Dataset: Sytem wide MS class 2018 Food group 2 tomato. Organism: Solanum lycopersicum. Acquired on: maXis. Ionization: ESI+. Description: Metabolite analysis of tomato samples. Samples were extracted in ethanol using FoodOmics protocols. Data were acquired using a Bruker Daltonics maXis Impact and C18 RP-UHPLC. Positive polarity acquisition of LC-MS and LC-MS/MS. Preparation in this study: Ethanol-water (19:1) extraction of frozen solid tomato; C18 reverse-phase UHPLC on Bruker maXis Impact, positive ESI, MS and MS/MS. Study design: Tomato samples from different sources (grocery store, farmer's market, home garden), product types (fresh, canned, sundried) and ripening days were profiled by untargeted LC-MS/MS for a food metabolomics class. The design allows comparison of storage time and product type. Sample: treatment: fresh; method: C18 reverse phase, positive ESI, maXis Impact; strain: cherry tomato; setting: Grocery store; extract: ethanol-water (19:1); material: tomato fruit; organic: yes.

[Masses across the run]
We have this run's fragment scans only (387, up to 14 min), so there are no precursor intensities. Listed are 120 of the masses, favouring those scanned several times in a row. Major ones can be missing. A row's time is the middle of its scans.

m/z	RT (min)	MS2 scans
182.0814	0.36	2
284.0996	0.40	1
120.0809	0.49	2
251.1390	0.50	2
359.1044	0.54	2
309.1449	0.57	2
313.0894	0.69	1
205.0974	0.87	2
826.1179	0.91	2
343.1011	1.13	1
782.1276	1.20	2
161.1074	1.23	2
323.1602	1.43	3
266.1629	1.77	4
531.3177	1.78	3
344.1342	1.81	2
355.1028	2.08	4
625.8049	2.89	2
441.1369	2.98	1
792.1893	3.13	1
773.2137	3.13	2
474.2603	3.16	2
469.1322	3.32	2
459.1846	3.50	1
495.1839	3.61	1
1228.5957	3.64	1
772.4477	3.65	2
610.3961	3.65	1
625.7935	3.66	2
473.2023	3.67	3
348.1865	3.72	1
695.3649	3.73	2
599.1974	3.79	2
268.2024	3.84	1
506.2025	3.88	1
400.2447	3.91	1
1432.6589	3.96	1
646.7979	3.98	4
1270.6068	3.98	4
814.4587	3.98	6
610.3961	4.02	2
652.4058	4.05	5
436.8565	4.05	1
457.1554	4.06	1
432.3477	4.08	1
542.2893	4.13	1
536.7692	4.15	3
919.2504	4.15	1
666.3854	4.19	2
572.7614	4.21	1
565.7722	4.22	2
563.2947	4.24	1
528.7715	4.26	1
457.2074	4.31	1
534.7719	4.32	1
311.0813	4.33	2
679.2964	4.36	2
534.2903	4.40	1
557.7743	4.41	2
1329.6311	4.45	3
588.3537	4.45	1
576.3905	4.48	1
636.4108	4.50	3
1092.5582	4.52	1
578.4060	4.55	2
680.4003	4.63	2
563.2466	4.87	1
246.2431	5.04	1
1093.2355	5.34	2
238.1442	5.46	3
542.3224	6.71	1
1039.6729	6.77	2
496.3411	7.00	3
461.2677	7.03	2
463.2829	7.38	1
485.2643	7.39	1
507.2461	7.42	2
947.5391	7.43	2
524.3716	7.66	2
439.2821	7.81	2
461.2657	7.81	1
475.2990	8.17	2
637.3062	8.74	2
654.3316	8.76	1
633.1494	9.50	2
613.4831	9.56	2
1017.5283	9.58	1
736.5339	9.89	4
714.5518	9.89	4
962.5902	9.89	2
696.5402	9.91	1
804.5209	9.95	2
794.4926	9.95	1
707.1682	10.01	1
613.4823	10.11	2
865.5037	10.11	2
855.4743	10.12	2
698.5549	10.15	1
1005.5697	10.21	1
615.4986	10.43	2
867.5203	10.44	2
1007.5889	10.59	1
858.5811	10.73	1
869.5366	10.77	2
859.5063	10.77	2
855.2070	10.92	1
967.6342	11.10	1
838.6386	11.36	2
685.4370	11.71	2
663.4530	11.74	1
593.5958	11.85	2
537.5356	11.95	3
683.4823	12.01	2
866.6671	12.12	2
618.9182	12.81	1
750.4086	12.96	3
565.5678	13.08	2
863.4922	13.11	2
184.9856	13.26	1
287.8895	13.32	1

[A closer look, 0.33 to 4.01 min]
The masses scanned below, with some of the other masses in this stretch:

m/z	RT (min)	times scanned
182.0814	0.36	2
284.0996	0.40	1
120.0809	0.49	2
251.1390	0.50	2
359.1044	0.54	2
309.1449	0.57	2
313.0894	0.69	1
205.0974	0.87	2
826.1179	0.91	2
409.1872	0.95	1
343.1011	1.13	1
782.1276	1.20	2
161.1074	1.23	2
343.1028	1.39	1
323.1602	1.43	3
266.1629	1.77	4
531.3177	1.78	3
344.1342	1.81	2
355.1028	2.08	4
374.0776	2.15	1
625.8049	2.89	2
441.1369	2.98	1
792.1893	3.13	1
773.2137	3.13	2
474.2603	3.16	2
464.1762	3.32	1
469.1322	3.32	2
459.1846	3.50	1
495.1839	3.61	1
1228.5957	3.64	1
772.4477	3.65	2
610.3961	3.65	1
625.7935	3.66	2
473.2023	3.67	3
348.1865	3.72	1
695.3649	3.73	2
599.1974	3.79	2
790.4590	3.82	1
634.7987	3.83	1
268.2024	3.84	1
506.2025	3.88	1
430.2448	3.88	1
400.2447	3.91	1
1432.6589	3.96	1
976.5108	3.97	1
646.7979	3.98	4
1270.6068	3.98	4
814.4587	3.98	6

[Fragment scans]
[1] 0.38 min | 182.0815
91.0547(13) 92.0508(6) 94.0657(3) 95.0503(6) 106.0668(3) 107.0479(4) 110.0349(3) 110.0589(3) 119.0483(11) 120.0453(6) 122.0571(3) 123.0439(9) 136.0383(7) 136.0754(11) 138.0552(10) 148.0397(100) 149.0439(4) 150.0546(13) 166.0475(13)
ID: Precursor loses CH4O to 150.0546, CH2O2 to 136.0754. Fragments: 150.0546 C8H8NO2+, 148.0397 C8H6NO2+, 91.0547 C7H7+. [M+H]+ of C9H11NO3, probably Tyrosine, NC(Cc1ccc(O)cc1)C(=O)O. Likely class: Carboxylic acids and derivatives.
Structure candidates for C9H11NO3 [M+H]+, most likely first:
  Tyrosine, NC(Cc1ccc(O)cc1)C(=O)O 71%
  not listed 29%

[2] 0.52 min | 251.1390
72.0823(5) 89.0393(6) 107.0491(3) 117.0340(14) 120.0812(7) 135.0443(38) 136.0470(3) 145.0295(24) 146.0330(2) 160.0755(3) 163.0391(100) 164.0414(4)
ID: Fragments: 163.0391 C9H7O3+, 135.0443 C8H7O2+. [M+H]+ of C13H18N2O3, probably Caffeoyl putrescin, NCCCCNC(=O)C=Cc1ccc(O)c(O)c1. Likely class: Cinnamic acids and derivatives.
Structure candidates for C13H18N2O3 [M+H]+, most likely first:
  Caffeoyl putrescin, NCCCCNC(=O)C=Cc1ccc(O)c(O)c1 88%
  not listed 12%

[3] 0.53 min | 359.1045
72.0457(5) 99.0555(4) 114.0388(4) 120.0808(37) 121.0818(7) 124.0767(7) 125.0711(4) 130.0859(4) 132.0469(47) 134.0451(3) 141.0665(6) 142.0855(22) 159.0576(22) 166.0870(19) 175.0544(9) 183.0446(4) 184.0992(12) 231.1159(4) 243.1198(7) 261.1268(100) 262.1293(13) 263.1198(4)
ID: Precursor loses H3PO4 to 261.1268. Fragment formulas: 261.1268 C11H21N2O3S+, 132.0469 C5H10NOS+. [M+H]+ of C11H23N2O7PS, probably Phosphopantetheine, CC(C)(COP(=O)(O)O)C(O)C(=O)NCCC(=O)NCCS.
Structure candidates for C11H23N2O7PS [M+H]+, most likely first:
  Phosphopantetheine, CC(C)(COP(=O)(O)O)C(O)C(=O)NCCC(=O)NCCS 80%
  not listed 20%

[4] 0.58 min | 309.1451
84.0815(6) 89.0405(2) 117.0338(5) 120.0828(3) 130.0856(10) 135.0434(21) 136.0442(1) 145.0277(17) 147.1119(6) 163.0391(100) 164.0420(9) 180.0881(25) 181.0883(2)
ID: Assigned ions: 163.0391 C9H7O3+, 135.0434 C8H7O2+. [M+H]+ of C15H20N2O5; best candidate, uncertain: Caffeoyl lysine, NC(CCCCNC(=O)C=Cc1ccc(O)c(O)c1)C(=O)O.
Structure candidates for C15H20N2O5 [M+H]+, most likely first:
  Caffeoyl lysine, NC(CCCCNC(=O)C=Cc1ccc(O)c(O)c1)C(=O)O 56%
  NCCCCC(NC(=O)C=Cc1ccc(O)c(O)c1)C(=O)O (in silico) 8%
  not listed 36%

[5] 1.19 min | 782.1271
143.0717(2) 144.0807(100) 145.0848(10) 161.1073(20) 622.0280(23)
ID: Low-mass fragments fit 161.1073 C10H13N2+, 144.0807 C10H10N+.

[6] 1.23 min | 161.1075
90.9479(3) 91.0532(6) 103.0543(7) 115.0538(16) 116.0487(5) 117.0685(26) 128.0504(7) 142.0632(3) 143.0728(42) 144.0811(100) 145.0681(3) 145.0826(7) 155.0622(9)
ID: Precursor loses NH3 to 144.0811. Peaks explained: 144.0811 C10H10N+, 116.0487 C8H6N+, 115.0538 C9H7+, 103.0543 C8H7+. [M+H]+ of C10H12N2, probably Tryptamine, NCCc1c[nH]c2ccccc12.
Structure candidates for C10H12N2 [M+H]+, most likely first:
  Tryptamine, NCCc1c[nH]c2ccccc12 83%
  not listed 17%

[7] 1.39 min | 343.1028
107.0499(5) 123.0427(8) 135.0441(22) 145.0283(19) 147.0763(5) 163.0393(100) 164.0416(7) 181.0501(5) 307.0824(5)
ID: Precursor loses C6H12O6 to 163.0393. Fragments: 307.0824 C15H15O7+, 163.0393 C9H7O3+, 145.0283 C9H5O2+, 135.0441 C8H7O2+. [M+H]+ of C15H18O9; a weak lead is Caffeic acid hexoside, O=C(C=Cc1ccc(O)c(O)c1)OC1OC(CO)C(O)C(O)C1O or something close to it. Likely class: Cinnamic acids and derivatives.

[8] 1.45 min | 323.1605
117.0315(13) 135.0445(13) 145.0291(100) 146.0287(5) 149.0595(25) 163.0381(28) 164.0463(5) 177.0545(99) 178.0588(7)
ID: Fragment formulas: 177.0545 C10H9O3+, 145.0291 C9H5O2+. C16H23N2O5+; most likely C16H22N2O5 as [M+H]+. No structure assigned.

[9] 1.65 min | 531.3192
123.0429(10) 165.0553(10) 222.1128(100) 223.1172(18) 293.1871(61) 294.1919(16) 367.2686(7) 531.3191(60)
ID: [M+H]+ of C28H42N4O6, probably Kukoamine A, O=C(CCc1ccc(O)c(O)c1)NCCCNCCCCNCCCNC(=O)CCc1ccc(O)c(O)c1. Likely class: Phenols.
Structure candidates for C28H42N4O6 [M+H]+, most likely first:
  Kukoamine A, O=C(CCc1ccc(O)c(O)c1)NCCCNCCCCNCCCNC(=O)CCc1ccc(O)c(O)c1 80%
  Kukoamine B, NCCCN(CCCCNCCCNC(=O)CCc1ccc(O)c(O)c1)C(=O)CCc1ccc(O)c(O)c1 14%
  not listed 6%

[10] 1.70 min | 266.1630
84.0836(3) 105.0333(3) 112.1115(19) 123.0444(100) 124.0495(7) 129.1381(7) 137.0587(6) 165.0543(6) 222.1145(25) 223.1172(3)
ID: Low-mass fragments fit 129.1381 C7H17N2+, 112.1115 C7H14N+.

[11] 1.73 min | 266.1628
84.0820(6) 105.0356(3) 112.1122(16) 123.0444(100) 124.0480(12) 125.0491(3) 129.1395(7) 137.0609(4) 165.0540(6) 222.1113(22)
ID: Low-mass fragments fit 112.1122 C7H14N+.

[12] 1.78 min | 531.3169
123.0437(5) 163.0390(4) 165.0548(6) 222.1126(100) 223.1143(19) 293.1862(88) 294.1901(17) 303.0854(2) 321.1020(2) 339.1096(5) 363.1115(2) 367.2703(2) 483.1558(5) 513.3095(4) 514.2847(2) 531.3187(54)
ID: Fragments: 293.1862 C16H25N2O3+, 222.1126 C12H16NO3+. [M+H]+ of C28H42N4O6, probably Kukoamine A, O=C(CCc1ccc(O)c(O)c1)NCCCNCCCCNCCCNC(=O)CCc1ccc(O)c(O)c1. Likely class: Phenols.
Structure candidates for C28H42N4O6 [M+H]+, most likely first:
  Kukoamine A, O=C(CCc1ccc(O)c(O)c1)NCCCNCCCCNCCCNC(=O)CCc1ccc(O)c(O)c1 82%
  Kukoamine B, NCCCN(CCCCNCCCNC(=O)CCc1ccc(O)c(O)c1)C(=O)CCc1ccc(O)c(O)c1 14%
  not listed 4%

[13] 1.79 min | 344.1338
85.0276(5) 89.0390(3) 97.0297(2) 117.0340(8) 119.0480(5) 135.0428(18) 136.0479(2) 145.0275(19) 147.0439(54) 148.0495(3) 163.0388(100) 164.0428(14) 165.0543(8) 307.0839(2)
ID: Fragment formulas: 163.0388 C9H7O3+, 147.0439 C9H7O2+. C15H22NO8+; most likely C15H18O8 as [M+NH4]+. No structure assigned.

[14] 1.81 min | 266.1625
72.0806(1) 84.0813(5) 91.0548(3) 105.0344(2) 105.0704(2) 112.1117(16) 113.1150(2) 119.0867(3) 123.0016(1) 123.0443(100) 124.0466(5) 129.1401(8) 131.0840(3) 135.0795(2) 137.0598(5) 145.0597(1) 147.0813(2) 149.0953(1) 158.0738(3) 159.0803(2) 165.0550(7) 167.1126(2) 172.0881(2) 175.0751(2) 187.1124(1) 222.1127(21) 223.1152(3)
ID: Low-mass fragments fit 112.1117 C7H14N+.

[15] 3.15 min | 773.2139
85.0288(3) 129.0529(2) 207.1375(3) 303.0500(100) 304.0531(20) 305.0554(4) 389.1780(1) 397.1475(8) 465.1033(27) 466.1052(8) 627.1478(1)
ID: Peaks explained: 465.1033 C21H21O12+, 303.0500 C15H11O7+. [M+H]+ of C33H40O21; a weak lead is CC1OC(OCC2OC(Oc3cc(O)c4c(=O)c(OC5OC(CO)C(O)C(O)C5O)c(-c5ccc(O)c(O)c5)oc4c3)C(O)C(O)C2O)C(O)C(O)C1O or something close to it. Likely class: Flavonoids.

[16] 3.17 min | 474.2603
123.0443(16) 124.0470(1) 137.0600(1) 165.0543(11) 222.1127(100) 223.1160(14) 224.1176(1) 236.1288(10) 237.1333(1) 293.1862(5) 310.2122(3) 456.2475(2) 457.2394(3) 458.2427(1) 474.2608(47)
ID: Fragments: 236.1288 C13H18NO3+, 222.1127 C12H16NO3+, 165.0543 C9H9O3+, 123.0443 C7H7O2+. [M+H]+ of C25H35N3O6, probably Di-dihydrocaffeoyl spermidine, O=C(CCc1ccc(O)c(O)c1)NCCCCNCCCNC(=O)CCc1ccc(O)c(O)c1.
Structure candidates for C25H35N3O6 [M+H]+, most likely first:
  Di-dihydrocaffeoyl spermidine, O=C(CCc1ccc(O)c(O)c1)NCCCCNCCCNC(=O)CCc1ccc(O)c(O)c1 80%
  NCCCCN(CCCNC(=O)CCc1ccc(O)c(O)c1)C(=O)CCc1ccc(O)c(O)c1 6%
  NCCCNCCCCN(C(=O)CCc1ccc(O)c(O)c1)C(=O)CCc1ccc(O)c(O)c1 3%
  NCCCN(CCCCNC(=O)CCc1ccc(O)c(O)c1)C(=O)CCc1ccc(O)c(O)c1 3%
  not listed 8%

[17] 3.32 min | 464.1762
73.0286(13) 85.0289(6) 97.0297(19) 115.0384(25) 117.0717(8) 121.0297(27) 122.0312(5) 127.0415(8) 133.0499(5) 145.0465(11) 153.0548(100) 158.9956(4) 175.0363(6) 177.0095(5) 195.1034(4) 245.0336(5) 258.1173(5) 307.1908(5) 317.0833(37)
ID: Assigned ions: 153.0548 C8H9O3+, 115.0384 C5H7O3+, 73.0286 C3H5O2+. Likely Gaultherin, COC(=O)c1ccccc1OC1OC(COC2OCC(O)C(O)C2O)C(O)C(O)C1O or a close isomer (C19H26O12, [M+NH4]+).
Structure candidates for C19H26O12 [M+NH4]+, most likely first:
  Gaultherin, COC(=O)c1ccccc1OC1OC(COC2OCC(O)C(O)C2O)C(O)C(O)C1O 28%
  not listed 72%

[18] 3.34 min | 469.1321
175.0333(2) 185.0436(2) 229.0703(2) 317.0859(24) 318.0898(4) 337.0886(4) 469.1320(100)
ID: Appears at about the same time as scan 17, and the two masses fit one molecule, C19H26O12, as [M+NH4]+ there and [M+Na]+ here. Precursor loses C5H8O4 to 337.0886. Assigned product ions: 337.0886 C14H18NaO8+, 317.0859 C13H17O9+. Likely Gaultherin, COC(=O)c1ccccc1OC1OC(COC2OCC(O)C(O)C2O)C(O)C(O)C1O or a close isomer (C19H26O12, [M+Na]+).
Structure candidates for C19H26O12 [M+Na]+, most likely first:
  Gaultherin, COC(=O)c1ccccc1OC1OC(COC2OCC(O)C(O)C2O)C(O)C(O)C1O 40%
  not listed 60%

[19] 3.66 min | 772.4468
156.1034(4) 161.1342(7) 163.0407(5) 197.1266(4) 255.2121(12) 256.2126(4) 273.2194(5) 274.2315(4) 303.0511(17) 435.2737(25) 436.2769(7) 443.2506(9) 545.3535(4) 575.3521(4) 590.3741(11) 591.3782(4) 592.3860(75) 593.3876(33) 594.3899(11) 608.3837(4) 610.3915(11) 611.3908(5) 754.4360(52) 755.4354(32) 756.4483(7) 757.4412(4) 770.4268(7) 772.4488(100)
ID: Precursor loses H2O to 754.4360, C6H10O5 to 610.3915. Peaks explained: 754.4360 C39H64NO13+, 592.3860 C33H54NO8+, 590.3741 C26H56NO13+, 443.2506 C19H39O11+, 435.2737 C25H39O6+, 303.0511 C15H11O7+. C39H66NO14+; most likely C39H65NO14 as [M+H]+. No structure assigned. Likely class: Steroids and steroid derivatives.

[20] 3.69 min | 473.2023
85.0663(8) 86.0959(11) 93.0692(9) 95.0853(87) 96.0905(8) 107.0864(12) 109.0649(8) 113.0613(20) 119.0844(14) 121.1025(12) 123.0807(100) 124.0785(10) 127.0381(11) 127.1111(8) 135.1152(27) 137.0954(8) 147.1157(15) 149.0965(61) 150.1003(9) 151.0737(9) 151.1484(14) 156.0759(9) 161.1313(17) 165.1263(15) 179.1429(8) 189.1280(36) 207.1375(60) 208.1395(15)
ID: Precursor loses C12H20O10 to 149.0965. Low-mass fragments fit 151.1484 C11H19+, 149.0965 C10H13O+, 123.0807 C8H11O+, 95.0853 C7H11+, 86.0959 C5H12N+.

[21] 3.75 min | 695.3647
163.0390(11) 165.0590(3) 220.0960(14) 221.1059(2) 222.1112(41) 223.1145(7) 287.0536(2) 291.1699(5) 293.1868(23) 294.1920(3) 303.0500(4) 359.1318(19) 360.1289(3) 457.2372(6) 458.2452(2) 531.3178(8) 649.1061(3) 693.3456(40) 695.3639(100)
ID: C37H51N4O9+; most likely C37H50N4O9 as [M+H]+. No structure assigned. Likely class: Phenols. A better scan would help confirm this.
Structure candidates for C37H50N4O9 [M+H]+, most likely first:
  NCCCN(CCCCN(CCCNC(=O)CCc1ccc(O)c(O)c1)C(=O)CCc1ccc(O)c(O)c1)C(=O)CCc1ccc(O)c(O)c1 17%
  O=C(CCc1ccc(O)c(O)c1)NCCCNCCCCN(CCCNC(=O)CCc1ccc(O)c(O)c1)C(=O)CCc1ccc(O)c(O)c1 (in silico) 17%
  not listed 66%

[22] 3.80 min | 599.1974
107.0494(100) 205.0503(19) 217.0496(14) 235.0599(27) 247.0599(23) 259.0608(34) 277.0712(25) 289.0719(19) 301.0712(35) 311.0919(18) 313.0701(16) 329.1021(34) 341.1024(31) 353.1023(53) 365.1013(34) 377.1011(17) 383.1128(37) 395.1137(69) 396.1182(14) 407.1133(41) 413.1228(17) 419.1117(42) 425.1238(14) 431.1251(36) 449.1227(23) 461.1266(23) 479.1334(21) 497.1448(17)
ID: Fragment formulas: 419.1117 C24H19O7+, 341.1024 C19H17O6+, 329.1021 C18H17O6+, 301.0712 C16H13O6+, 259.0608 C14H11O5+, 107.0494 C7H7O+. [M+H]+ of C27H34O15, probably Phloretin + C-Hex, C-Hex, O=C(CCc1ccc(O)cc1)c1c(O)c(C2OC(CO)C(O)C(O)C2O)c(O)c(C2OC(CO)C(O)C(O)C2O)c1O.
Structure candidates for C27H34O15 [M+H]+, most likely first:
  Phloretin + C-Hex, C-Hex, O=C(CCc1ccc(O)cc1)c1c(O)c(C2OC(CO)C(O)C(O)C2O)c(O)c(C2OC(CO)C(O)C(O)C2O)c1O 76%
  O=C(CCc1cc(C2OC(CO)C(O)C(O)C2O)c(O)c(C2OC(CO)C(O)C(O)C2O)c1)c1c(O)cc(O)cc1O 4%
  not listed 20%

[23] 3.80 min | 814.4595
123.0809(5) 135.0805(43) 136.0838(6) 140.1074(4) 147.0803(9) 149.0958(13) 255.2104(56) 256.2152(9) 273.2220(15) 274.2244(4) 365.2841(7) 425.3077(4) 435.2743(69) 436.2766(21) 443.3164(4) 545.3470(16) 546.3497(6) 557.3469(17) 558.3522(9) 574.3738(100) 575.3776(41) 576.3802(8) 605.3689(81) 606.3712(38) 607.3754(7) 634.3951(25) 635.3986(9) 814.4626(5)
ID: Precursor loses C6H12O6 to 634.3951. Low-mass fragments fit 135.0805 C9H11O+, 123.0809 C8H11O+.

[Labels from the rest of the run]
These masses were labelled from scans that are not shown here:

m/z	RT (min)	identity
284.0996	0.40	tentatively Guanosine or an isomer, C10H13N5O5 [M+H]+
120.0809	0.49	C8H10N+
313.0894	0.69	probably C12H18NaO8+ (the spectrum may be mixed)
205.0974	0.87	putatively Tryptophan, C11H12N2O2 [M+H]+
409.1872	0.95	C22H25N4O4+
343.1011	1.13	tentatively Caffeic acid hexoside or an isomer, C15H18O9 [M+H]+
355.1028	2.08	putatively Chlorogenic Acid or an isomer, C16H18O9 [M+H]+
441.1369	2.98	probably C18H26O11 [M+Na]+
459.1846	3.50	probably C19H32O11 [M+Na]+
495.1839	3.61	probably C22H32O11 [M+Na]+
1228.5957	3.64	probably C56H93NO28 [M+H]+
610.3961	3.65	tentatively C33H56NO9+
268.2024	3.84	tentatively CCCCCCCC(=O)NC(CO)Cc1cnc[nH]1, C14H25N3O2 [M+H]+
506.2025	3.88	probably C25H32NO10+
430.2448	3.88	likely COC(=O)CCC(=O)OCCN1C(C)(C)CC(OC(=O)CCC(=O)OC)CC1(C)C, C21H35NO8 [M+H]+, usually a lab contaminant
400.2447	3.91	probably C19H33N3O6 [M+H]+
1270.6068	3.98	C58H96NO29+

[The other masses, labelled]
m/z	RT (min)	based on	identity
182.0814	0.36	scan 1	likely Tyrosine, C9H11NO3 [M+H]+
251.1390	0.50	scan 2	likely Caffeoyl putrescin, C13H18N2O3 [M+H]+
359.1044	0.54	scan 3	likely Phosphopantetheine, C11H23N2O7PS [M+H]+
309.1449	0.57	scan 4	tentatively Caffeoyl lysine, C15H20N2O5 [M+H]+
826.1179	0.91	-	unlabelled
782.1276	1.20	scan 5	unlabelled
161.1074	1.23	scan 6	likely Tryptamine, C10H12N2 [M+H]+
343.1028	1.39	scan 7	tentatively Caffeic acid hexoside or an isomer, C15H18O9 [M+H]+
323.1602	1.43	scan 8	probably C16H22N2O5 [M+H]+
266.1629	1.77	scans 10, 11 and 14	unlabelled
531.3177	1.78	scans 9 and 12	likely Kukoamine A, C28H42N4O6 [M+H]+
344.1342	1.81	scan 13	probably C15H18O8 [M+NH4]+
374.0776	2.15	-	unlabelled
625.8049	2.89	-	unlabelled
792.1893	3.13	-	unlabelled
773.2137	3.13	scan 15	tentatively CC1OC(OCC2OC(Oc3cc(O)c4c(=O)c(OC5OC(CO)C(O)C(O)C5O)c(-c5ccc(O)c(O)c5)oc4c3)C(O)C(O)C2O)C(O)C(O)C1O or an isomer, C33H40O21 [M+H]+
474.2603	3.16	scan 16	likely Di-dihydrocaffeoyl spermidine, C25H35N3O6 [M+H]+
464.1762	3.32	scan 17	likely Gaultherin or an isomer, C19H26O12 [M+NH4]+
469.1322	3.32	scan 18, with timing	probably [M+Na]+ of the molecule that gives 464.1762 (likely Gaultherin or an isomer)
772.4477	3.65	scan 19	probably C39H65NO14 [M+H]+
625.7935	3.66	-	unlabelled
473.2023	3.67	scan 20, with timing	probably [M+H]+ of the molecule that gives 495.1839 (C22H32O11)
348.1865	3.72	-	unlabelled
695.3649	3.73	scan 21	probably C37H50N4O9 [M+H]+
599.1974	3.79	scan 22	likely Phloretin + C-Hex, C-Hex, C27H34O15 [M+H]+
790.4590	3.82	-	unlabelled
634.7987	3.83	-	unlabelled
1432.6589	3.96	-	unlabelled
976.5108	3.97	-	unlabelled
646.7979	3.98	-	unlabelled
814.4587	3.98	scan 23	unlabelled

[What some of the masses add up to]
- At 3.32 min, 2 masses probably come from one molecule, likely Gaultherin or an isomer (C19H26O12): 464.1762 [M+NH4]+ and 469.1322 [M+Na]+.
- At 3.61 min, 2 masses probably come from one molecule, C22H32O11: 495.1839 [M+Na]+ and 473.2023 [M+H]+.